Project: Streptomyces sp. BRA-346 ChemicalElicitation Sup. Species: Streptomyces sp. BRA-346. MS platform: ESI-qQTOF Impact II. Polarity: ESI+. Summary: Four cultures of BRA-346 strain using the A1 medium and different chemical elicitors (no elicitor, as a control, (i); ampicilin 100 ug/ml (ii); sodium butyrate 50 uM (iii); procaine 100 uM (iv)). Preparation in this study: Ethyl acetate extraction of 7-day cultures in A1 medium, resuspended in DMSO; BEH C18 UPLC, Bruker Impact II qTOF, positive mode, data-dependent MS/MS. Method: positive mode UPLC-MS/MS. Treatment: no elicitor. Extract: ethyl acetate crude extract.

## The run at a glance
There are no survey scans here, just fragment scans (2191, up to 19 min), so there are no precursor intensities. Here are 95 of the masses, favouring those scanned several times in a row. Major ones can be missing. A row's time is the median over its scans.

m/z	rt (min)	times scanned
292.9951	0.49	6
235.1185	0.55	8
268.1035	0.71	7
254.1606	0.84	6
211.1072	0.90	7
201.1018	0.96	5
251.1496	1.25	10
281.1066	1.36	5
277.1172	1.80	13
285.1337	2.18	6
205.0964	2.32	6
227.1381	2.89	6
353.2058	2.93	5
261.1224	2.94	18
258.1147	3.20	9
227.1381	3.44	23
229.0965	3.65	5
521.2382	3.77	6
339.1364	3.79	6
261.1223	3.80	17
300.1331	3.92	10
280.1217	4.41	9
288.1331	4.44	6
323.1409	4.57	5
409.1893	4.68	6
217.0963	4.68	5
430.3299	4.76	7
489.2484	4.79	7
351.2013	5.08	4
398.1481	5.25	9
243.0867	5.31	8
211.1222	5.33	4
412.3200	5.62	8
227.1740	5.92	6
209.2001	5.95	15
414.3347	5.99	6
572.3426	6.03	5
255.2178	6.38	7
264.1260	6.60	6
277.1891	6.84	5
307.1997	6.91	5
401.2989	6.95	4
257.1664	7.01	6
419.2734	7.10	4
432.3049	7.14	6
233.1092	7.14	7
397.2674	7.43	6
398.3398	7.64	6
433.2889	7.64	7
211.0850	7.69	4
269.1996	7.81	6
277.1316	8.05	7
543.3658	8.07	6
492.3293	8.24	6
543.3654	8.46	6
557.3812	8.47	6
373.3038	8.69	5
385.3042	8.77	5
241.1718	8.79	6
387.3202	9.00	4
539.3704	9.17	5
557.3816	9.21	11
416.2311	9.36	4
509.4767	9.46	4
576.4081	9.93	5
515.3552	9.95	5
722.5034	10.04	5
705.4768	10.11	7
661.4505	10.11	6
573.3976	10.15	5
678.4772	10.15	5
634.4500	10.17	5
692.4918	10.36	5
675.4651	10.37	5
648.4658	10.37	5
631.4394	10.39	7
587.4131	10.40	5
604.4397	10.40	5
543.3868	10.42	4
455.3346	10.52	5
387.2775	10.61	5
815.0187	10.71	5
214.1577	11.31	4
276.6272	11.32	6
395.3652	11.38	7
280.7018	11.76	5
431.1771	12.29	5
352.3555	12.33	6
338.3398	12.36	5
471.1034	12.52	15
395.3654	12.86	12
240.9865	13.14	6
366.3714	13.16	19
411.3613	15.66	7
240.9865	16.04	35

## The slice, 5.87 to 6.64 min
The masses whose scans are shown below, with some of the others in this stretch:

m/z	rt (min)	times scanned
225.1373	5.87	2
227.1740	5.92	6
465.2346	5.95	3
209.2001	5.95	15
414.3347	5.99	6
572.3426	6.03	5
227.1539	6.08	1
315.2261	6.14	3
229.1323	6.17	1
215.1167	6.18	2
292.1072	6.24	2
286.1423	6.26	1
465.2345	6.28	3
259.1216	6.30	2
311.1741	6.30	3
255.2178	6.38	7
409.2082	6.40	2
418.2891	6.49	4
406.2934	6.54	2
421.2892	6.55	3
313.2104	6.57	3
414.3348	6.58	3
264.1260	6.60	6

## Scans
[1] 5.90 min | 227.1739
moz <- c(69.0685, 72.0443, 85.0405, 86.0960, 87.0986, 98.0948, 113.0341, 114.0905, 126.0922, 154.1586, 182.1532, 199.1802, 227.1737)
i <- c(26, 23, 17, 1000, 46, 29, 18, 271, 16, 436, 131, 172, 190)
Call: The ion is C12H23N2O2+. Estimated probability 1.00. Class: Carboxylic acids and derivatives.
Assigned peaks:
  86.0960 = C5H12N+
  114.0905 = C6H12NO+
  154.1586 = C10H20N+
  182.1532 = C11H20NO+
  199.1802 = C11H23N2O+
  227.1737 = C12H23N2O2+ (precursor)

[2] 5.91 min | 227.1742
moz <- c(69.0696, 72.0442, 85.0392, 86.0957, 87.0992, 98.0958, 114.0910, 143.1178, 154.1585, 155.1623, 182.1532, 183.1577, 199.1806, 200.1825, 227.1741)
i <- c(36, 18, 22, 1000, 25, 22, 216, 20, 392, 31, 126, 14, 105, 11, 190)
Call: The ion is C12H23N2O2+. Estimated probability 1.00. Class: Carboxylic acids and derivatives.
Assigned peaks:
  86.0957 = C5H12N+
  114.0910 = C6H12NO+
  154.1585 = C10H20N+
  182.1532 = C11H20NO+
  199.1806 = C11H23N2O+
  227.1741 = C12H23N2O2+ (precursor)

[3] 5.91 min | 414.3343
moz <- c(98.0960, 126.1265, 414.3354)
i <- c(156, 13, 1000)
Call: C27H44NO2+; most likely C27H43NO2 as [M+H]+. No structure assigned. Estimated probability 0.98. Class: Steroids and steroid derivatives.
Possible structures for C27H43NO2 [M+H]+ (probability):
  0.29 Rubijervine, CC1CCC2C(C)C3C(CC4C5CC=C6CC(O)CCC6(C)C5CC(O)C43C)N2C1
  0.16 Ziebeimine, CC1CCC2C(C)C3=C(CN2C1)C1CC2C(CC(O)C4CC(O)CCC42C)C1CC3
  0.13 Veralkamine, CC1CCC(C(C)C2(C)C3=CCC4C(CC=C5CC(O)CCC54C)C3CC2O)NC1
  0.06 Isorubijervine, CC1CCC2C(C)C3C(CC4C5CC=C6CC(O)CCC6(C)C5CCC43CO)N2C1
  0.04 CC1CCC(C(C)C2CC(=O)C3=C4CCC5CC(O)CCC5(C)C4CCC32C)NC1
  0.32 other
Assigned peaks:
  98.0960 = C6H12N+
  126.1265 = C8H16N+
  414.3354 = C27H44NO2+ (precursor)

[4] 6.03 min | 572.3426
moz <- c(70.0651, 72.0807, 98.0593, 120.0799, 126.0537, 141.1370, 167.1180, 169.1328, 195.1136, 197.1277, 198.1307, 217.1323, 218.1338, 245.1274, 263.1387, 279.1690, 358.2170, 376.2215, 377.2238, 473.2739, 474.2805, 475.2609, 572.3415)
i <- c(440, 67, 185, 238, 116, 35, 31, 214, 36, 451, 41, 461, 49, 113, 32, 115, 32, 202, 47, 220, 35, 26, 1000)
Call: [M+H]+ of C30H45N5O6; a weak lead is CC(C)CC(NC(=O)C(Cc1ccccc1)NC(=O)C1CCCN1C(=O)C1CCCN1C(=O)C(N)C(C)C)C(=O)O or something close to it. Estimated probability 0.62. Class: Polypeptides.
Assigned peaks:
  70.0651 = C4H8N+
  72.0807 = C4H10N+
  98.0593 = C5H8NO+
  120.0799 = C8H10N+
  126.0537 = C6H8NO2+
  167.1180 = C9H15N2O+
  169.1328 = C9H17N2O+
  197.1277 = C10H17N2O2+
  217.1323 = C13H17N2O+
  245.1274 = C14H17N2O2+
  263.1387 = C14H19N2O3+
  279.1690 = C15H23N2O3+
  376.2215 = C20H30N3O4+
  473.2739 = C25H37N4O5+
  474.2805 = C27H40NO6+
  572.3415 = C30H46N5O6+ (precursor)

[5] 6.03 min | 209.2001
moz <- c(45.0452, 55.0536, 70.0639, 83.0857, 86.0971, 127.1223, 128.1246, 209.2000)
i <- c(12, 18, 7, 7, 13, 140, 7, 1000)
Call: C13H25N2+; most likely C13H24N2 as [M+H]+. No structure assigned. Estimated probability 0.83.
Assigned peaks:
  55.0536 = C4H7+
  70.0639 = C4H8N+
  83.0857 = C6H11+
  127.1223 = C7H15N2+
  209.2000 = C13H25N2+ (precursor)

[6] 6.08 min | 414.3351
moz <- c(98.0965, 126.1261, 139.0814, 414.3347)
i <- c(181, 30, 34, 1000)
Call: The ion is C27H44NO2+. Estimated probability 0.92.
Possible structures for C27H43NO2 [M+H]+ (probability):
  0.43 Veralkamine, CC1CCC(C(C)C2(C)C3=CCC4C(CC=C5CC(O)CCC54C)C3CC2O)NC1
  0.14 Petiline, CC1CCC(C(C)C2CCC3C4CC(=O)C5CC(O)CCC5(C)C4CCC23C)=NC1
  0.03 CC1CCC2C(C)C3C(CC4C5CC=C6CC(O)CCC6(C)C5CCC43C)ON2C1
  0.40 other
Assigned peaks:
  98.0965 = C6H12N+
  414.3347 = C27H44NO2+ (precursor)

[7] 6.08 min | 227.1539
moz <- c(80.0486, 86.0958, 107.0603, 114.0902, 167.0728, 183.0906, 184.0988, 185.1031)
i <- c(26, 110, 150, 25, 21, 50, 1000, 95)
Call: Best structure, with high confidence: N-Isopropyl-N-phenyl-p-phenylenediamine, CC(C)Nc1ccc(Nc2ccccc2)cc1 (C15H18N2, [M+H]+). Estimated probability 0.93. Class: Organonitrogen compounds.
Possible structures for C15H18N2 [M+H]+ (probability):
  0.93 N-Isopropyl-N-phenyl-p-phenylenediamine, CC(C)Nc1ccc(Nc2ccccc2)cc1
  0.04 4-N-phenyl-4-N-propan-2-ylbenzene-1,4-diamine, CC(C)N(c1ccccc1)c1ccc(N)cc1
  0.03 other
Assigned peaks:
  86.0958 = C5H12N+
  107.0603 = C6H7N2+
  183.0906 = C12H11N2+
  184.0988 = C12H12N2+•

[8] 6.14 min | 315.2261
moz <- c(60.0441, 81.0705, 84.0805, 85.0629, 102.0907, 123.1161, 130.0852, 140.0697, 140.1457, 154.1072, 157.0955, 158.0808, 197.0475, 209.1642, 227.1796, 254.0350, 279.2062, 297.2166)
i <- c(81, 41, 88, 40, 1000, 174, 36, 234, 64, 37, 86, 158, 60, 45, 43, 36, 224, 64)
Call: C16H31N2O4+; most likely C16H30N2O4 as [M+H]+. No structure assigned. Estimated probability 0.97. Class: Carboxylic acids and derivatives.
Assigned peaks:
  60.0441 = C2H6NO+
  84.0805 = C5H10N+
  102.0907 = C5H12NO+
  123.1161 = C9H15+
  140.0697 = C7H10NO2+
  157.0955 = C7H13N2O2+
  158.0808 = C7H12NO3+
  209.1642 = C12H21N2O+
  279.2062 = C16H27N2O2+
  297.2166 = C16H29N2O3+

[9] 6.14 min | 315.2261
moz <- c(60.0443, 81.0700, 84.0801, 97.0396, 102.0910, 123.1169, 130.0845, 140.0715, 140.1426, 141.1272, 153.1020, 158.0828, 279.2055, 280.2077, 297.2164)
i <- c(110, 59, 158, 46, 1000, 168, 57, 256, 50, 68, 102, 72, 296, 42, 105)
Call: C16H31N2O4+; most likely C16H30N2O4 as [M+H]+. No structure assigned. Estimated probability 0.98. Class: Carboxylic acids and derivatives.
Assigned peaks:
  60.0443 = C2H6NO+
  81.0700 = C6H9+
  84.0801 = C5H10N+
  97.0396 = C4H5N2O+
  102.0910 = C5H12NO+
  123.1169 = C9H15+
  140.1426 = C9H18N+
  141.1272 = C9H17O+
  153.1020 = C8H13N2O+
  279.2055 = C16H27N2O2+
  297.2164 = C16H29N2O3+

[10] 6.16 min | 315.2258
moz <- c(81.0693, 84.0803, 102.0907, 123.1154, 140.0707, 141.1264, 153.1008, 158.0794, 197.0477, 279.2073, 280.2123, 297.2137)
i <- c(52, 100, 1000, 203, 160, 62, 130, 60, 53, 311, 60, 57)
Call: C16H31N2O4+; most likely C16H30N2O4 as [M+H]+. No structure assigned. Estimated probability 0.97. Class: Carboxylic acids and derivatives.
Assigned peaks:
  81.0693 = C6H9+
  84.0803 = C5H10N+
  102.0907 = C5H12NO+
  123.1154 = C9H15+
  140.0707 = C7H10NO2+
  141.1264 = C9H17O+
  153.1008 = C8H13N2O+

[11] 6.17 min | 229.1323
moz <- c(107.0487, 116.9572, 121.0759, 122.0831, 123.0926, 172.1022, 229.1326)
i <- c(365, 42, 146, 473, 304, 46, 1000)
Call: C14H17N2O+; most likely C14H16N2O as [M+H]+. No structure assigned. Estimated probability 1.00.
Assigned peaks:
  107.0487 = C7H7O+
  121.0759 = C7H9N2+
  122.0831 = C7H10N2+•
  229.1326 = C14H17N2O+ (precursor)

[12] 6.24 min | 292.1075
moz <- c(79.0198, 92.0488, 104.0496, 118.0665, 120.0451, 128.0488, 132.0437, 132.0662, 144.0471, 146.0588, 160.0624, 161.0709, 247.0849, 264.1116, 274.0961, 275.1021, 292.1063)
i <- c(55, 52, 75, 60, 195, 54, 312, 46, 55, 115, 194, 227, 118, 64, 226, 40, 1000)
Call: C17H14N3O2+; most likely C17H13N3O2 as [M+H]+. No structure assigned. Estimated probability 0.98. Class: Diazanaphthalenes.
Possible structures for C17H13N3O2 [M+H]+ (probability):
  0.13 O=C1Nc2ccccc2C1Cc1nc2ccccc2c(=O)[nH]1 (in silico)
  0.08 O=c1c2ccccc2nc2n1C1Nc3ccccc3C1(O)C2
  0.79 other
Assigned peaks:
  92.0488 = C6H6N+
  104.0496 = C7H6N+
  128.0488 = C9H6N+
  132.0437 = C8H6NO+
  146.0588 = C9H8NO+
  160.0624 = C9H8N2O+•
  161.0709 = C9H9N2O+
  247.0849 = C16H11N2O+
  264.1116 = C16H14N3O+
  274.0961 = C17H12N3O+
  292.1063 = C17H14N3O2+ (precursor)

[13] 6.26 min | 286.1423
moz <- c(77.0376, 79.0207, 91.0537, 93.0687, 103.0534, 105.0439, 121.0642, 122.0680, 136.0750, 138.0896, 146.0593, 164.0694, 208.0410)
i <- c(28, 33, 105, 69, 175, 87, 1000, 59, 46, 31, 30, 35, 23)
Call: The ion is C17H20NO3+. Estimated probability 1.00.
Assigned peaks:
  91.0537 = C7H7+
  93.0687 = C7H9+
  103.0534 = C8H7+
  121.0642 = C8H9O+
  136.0750 = C8H10NO+

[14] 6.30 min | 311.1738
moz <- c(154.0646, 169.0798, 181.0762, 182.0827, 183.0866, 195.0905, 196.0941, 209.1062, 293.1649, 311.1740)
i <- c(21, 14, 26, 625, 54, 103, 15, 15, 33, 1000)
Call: C19H23N2O2+; most likely C19H22N2O2 as [M+H]+. No structure assigned. Estimated probability 0.98.
Possible structures for C19H22N2O2 [M+H]+ (probability):
  0.17 O=C(O)CCCCCCCc1nccc2c1[nH]c1ccccc12 (in silico)
  0.83 other
Assigned peaks:
  181.0762 = C12H9N2+
  182.0827 = C12H10N2+•
  195.0905 = C13H11N2+
  293.1649 = C19H21N2O+
  311.1740 = C19H23N2O2+ (precursor)

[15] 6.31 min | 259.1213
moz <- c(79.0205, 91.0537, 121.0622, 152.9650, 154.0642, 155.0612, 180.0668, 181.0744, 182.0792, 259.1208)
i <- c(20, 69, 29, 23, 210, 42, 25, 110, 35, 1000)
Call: C18H15N2+; most likely C18H14N2 as [M+H]+. No structure assigned. Estimated probability 0.98.
Possible structures for C18H14N2 [M+H]+ (probability):
  0.25 1-benzyl-9H-pyrido[3,4-b]indole, c1ccc(Cc2nccc3c2[nH]c2ccccc23)cc1
  0.08 Marinoquinoline C, c1ccc(Cc2nc3ccccc3c3cc[nH]c23)cc1
  0.67 other
Assigned peaks:
  91.0537 = C7H7+
  154.0642 = C11H8N+
  180.0668 = C12H8N2+•
  181.0744 = C12H9N2+
  259.1208 = C18H15N2+ (precursor)

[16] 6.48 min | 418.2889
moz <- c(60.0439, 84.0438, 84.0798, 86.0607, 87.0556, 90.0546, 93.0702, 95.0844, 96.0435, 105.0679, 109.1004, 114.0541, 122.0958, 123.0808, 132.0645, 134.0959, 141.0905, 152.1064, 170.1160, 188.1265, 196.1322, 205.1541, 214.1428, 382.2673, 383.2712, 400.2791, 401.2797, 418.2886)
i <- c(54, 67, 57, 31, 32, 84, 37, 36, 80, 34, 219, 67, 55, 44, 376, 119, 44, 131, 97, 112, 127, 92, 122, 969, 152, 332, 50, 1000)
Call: Best ion formula, uncertain: C20H40N3O6+. Estimated probability 0.77.
Assigned peaks:
  60.0439 = C2H6NO+
  84.0438 = C4H6NO+
  84.0798 = C5H10N+
  90.0546 = C3H8NO2+
  96.0435 = C5H6NO+
  109.1004 = C8H13+
  114.0541 = C5H8NO2+
  122.0958 = C8H12N+
  123.0808 = C8H11O+
  132.0645 = C5H10NO3+
  134.0959 = C9H12N+
  141.0905 = C8H13O2+
  152.1064 = C9H14NO+
  170.1160 = C9H16NO2+
  188.1265 = C9H18NO3+
  196.1322 = C11H18NO2+
  205.1541 = C9H21N2O3+
  214.1428 = C11H20NO3+
  382.2673 = C20H36N3O4+
  400.2791 = C20H38N3O5+
  418.2886 = C20H40N3O6+ (precursor)

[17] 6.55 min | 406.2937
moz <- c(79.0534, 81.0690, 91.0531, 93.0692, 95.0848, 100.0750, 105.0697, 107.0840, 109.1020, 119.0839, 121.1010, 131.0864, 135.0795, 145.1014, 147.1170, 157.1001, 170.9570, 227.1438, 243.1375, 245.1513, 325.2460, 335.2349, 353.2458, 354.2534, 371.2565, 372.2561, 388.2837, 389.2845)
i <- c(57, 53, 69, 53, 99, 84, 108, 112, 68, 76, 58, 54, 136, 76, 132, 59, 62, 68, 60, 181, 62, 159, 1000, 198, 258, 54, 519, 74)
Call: The ion is C24H40NO4+. Estimated probability 1.00. Class: Steroids and steroid derivatives.
Assigned peaks:
  79.0534 = C6H7+
  81.0690 = C6H9+
  91.0531 = C7H7+
  93.0692 = C7H9+
  95.0848 = C7H11+
  100.0750 = C5H10NO+
  105.0697 = C8H9+
  121.1010 = C9H13+
  135.0795 = C9H11O+
  145.1014 = C11H13+
  147.1170 = C11H15+
  157.1001 = C12H13+
  245.1513 = C16H21O2+
  335.2349 = C24H31O+
  353.2458 = C24H33O2+
  354.2534 = C24H34O2+•
  371.2565 = C24H35O3+
  388.2837 = C24H38NO3+

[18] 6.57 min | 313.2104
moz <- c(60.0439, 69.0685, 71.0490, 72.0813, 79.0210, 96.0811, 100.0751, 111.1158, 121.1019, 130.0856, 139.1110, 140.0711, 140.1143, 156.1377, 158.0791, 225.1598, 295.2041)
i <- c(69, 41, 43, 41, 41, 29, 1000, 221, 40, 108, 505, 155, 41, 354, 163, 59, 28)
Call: The ion is C16H29N2O4+. Estimated probability 0.99.
Assigned peaks:
  60.0439 = C2H6NO+
  71.0490 = C4H7O+
  72.0813 = C4H10N+
  100.0751 = C5H10NO+
  111.1158 = C8H15+
  130.0856 = C6H12NO2+
  139.1110 = C9H15O+
  156.1377 = C9H18NO+
  225.1598 = C12H21N2O2+

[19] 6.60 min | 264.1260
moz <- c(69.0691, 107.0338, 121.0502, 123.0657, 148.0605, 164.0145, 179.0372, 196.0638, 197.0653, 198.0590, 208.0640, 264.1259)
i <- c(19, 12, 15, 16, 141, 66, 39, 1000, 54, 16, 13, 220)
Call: C12H18N5S+; most likely C12H17N5S as [M+H]+. No structure assigned. Estimated probability 0.99. Class: Imidazopyrimidines.
Possible structures for C12H17N5S [M+H]+ (probability):
  0.48 CSc1nc(NCC=C(C)C)c2ncn(C)c2n1
  0.05 CSc1nc(NCC=C(C)C)c2c(ncn2C)n1
  0.03 CSc1nc(NCC=C(C)C)c2n[nH]c(C)c2n1
  0.03 CSc1nc(NCC=C(C)C)c2[nH]c(C)nc2n1 (in silico)
  0.41 other
Assigned peaks:
  148.0605 = C6H6N5+
  196.0638 = C7H10N5S+
  264.1259 = C12H18N5S+ (precursor)

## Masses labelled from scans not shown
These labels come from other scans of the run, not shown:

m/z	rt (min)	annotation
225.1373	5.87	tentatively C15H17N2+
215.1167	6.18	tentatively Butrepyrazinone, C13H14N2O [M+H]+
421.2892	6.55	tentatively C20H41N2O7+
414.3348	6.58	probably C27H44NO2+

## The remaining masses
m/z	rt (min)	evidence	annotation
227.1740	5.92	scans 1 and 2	C12H23N2O2+
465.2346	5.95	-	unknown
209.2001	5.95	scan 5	probably C13H24N2 [M+H]+
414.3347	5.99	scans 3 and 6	probably C27H43NO2 [M+H]+
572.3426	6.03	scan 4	tentatively CC(C)CC(NC(=O)C(Cc1ccccc1)NC(=O)C1CCCN1C(=O)C1CCCN1C(=O)C(N)C(C)C)C(=O)O or an isomer, C30H45N5O6 [M+H]+
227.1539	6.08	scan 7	N-Isopropyl-N-phenyl-p-phenylenediamine, C15H18N2 [M+H]+, usually a lab contaminant
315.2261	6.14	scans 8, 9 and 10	probably C16H30N2O4 [M+H]+
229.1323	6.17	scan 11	probably C14H16N2O [M+H]+
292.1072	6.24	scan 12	probably C17H13N3O2 [M+H]+
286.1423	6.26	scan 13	C17H20NO3+
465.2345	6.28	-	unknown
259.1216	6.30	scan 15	probably C18H14N2 [M+H]+
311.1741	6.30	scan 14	probably C19H22N2O2 [M+H]+
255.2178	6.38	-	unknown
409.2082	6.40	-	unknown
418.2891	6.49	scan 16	tentatively C20H40N3O6+
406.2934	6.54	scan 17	C24H40NO4+
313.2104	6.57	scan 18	C16H29N2O4+
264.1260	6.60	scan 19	probably C12H17N5S [M+H]+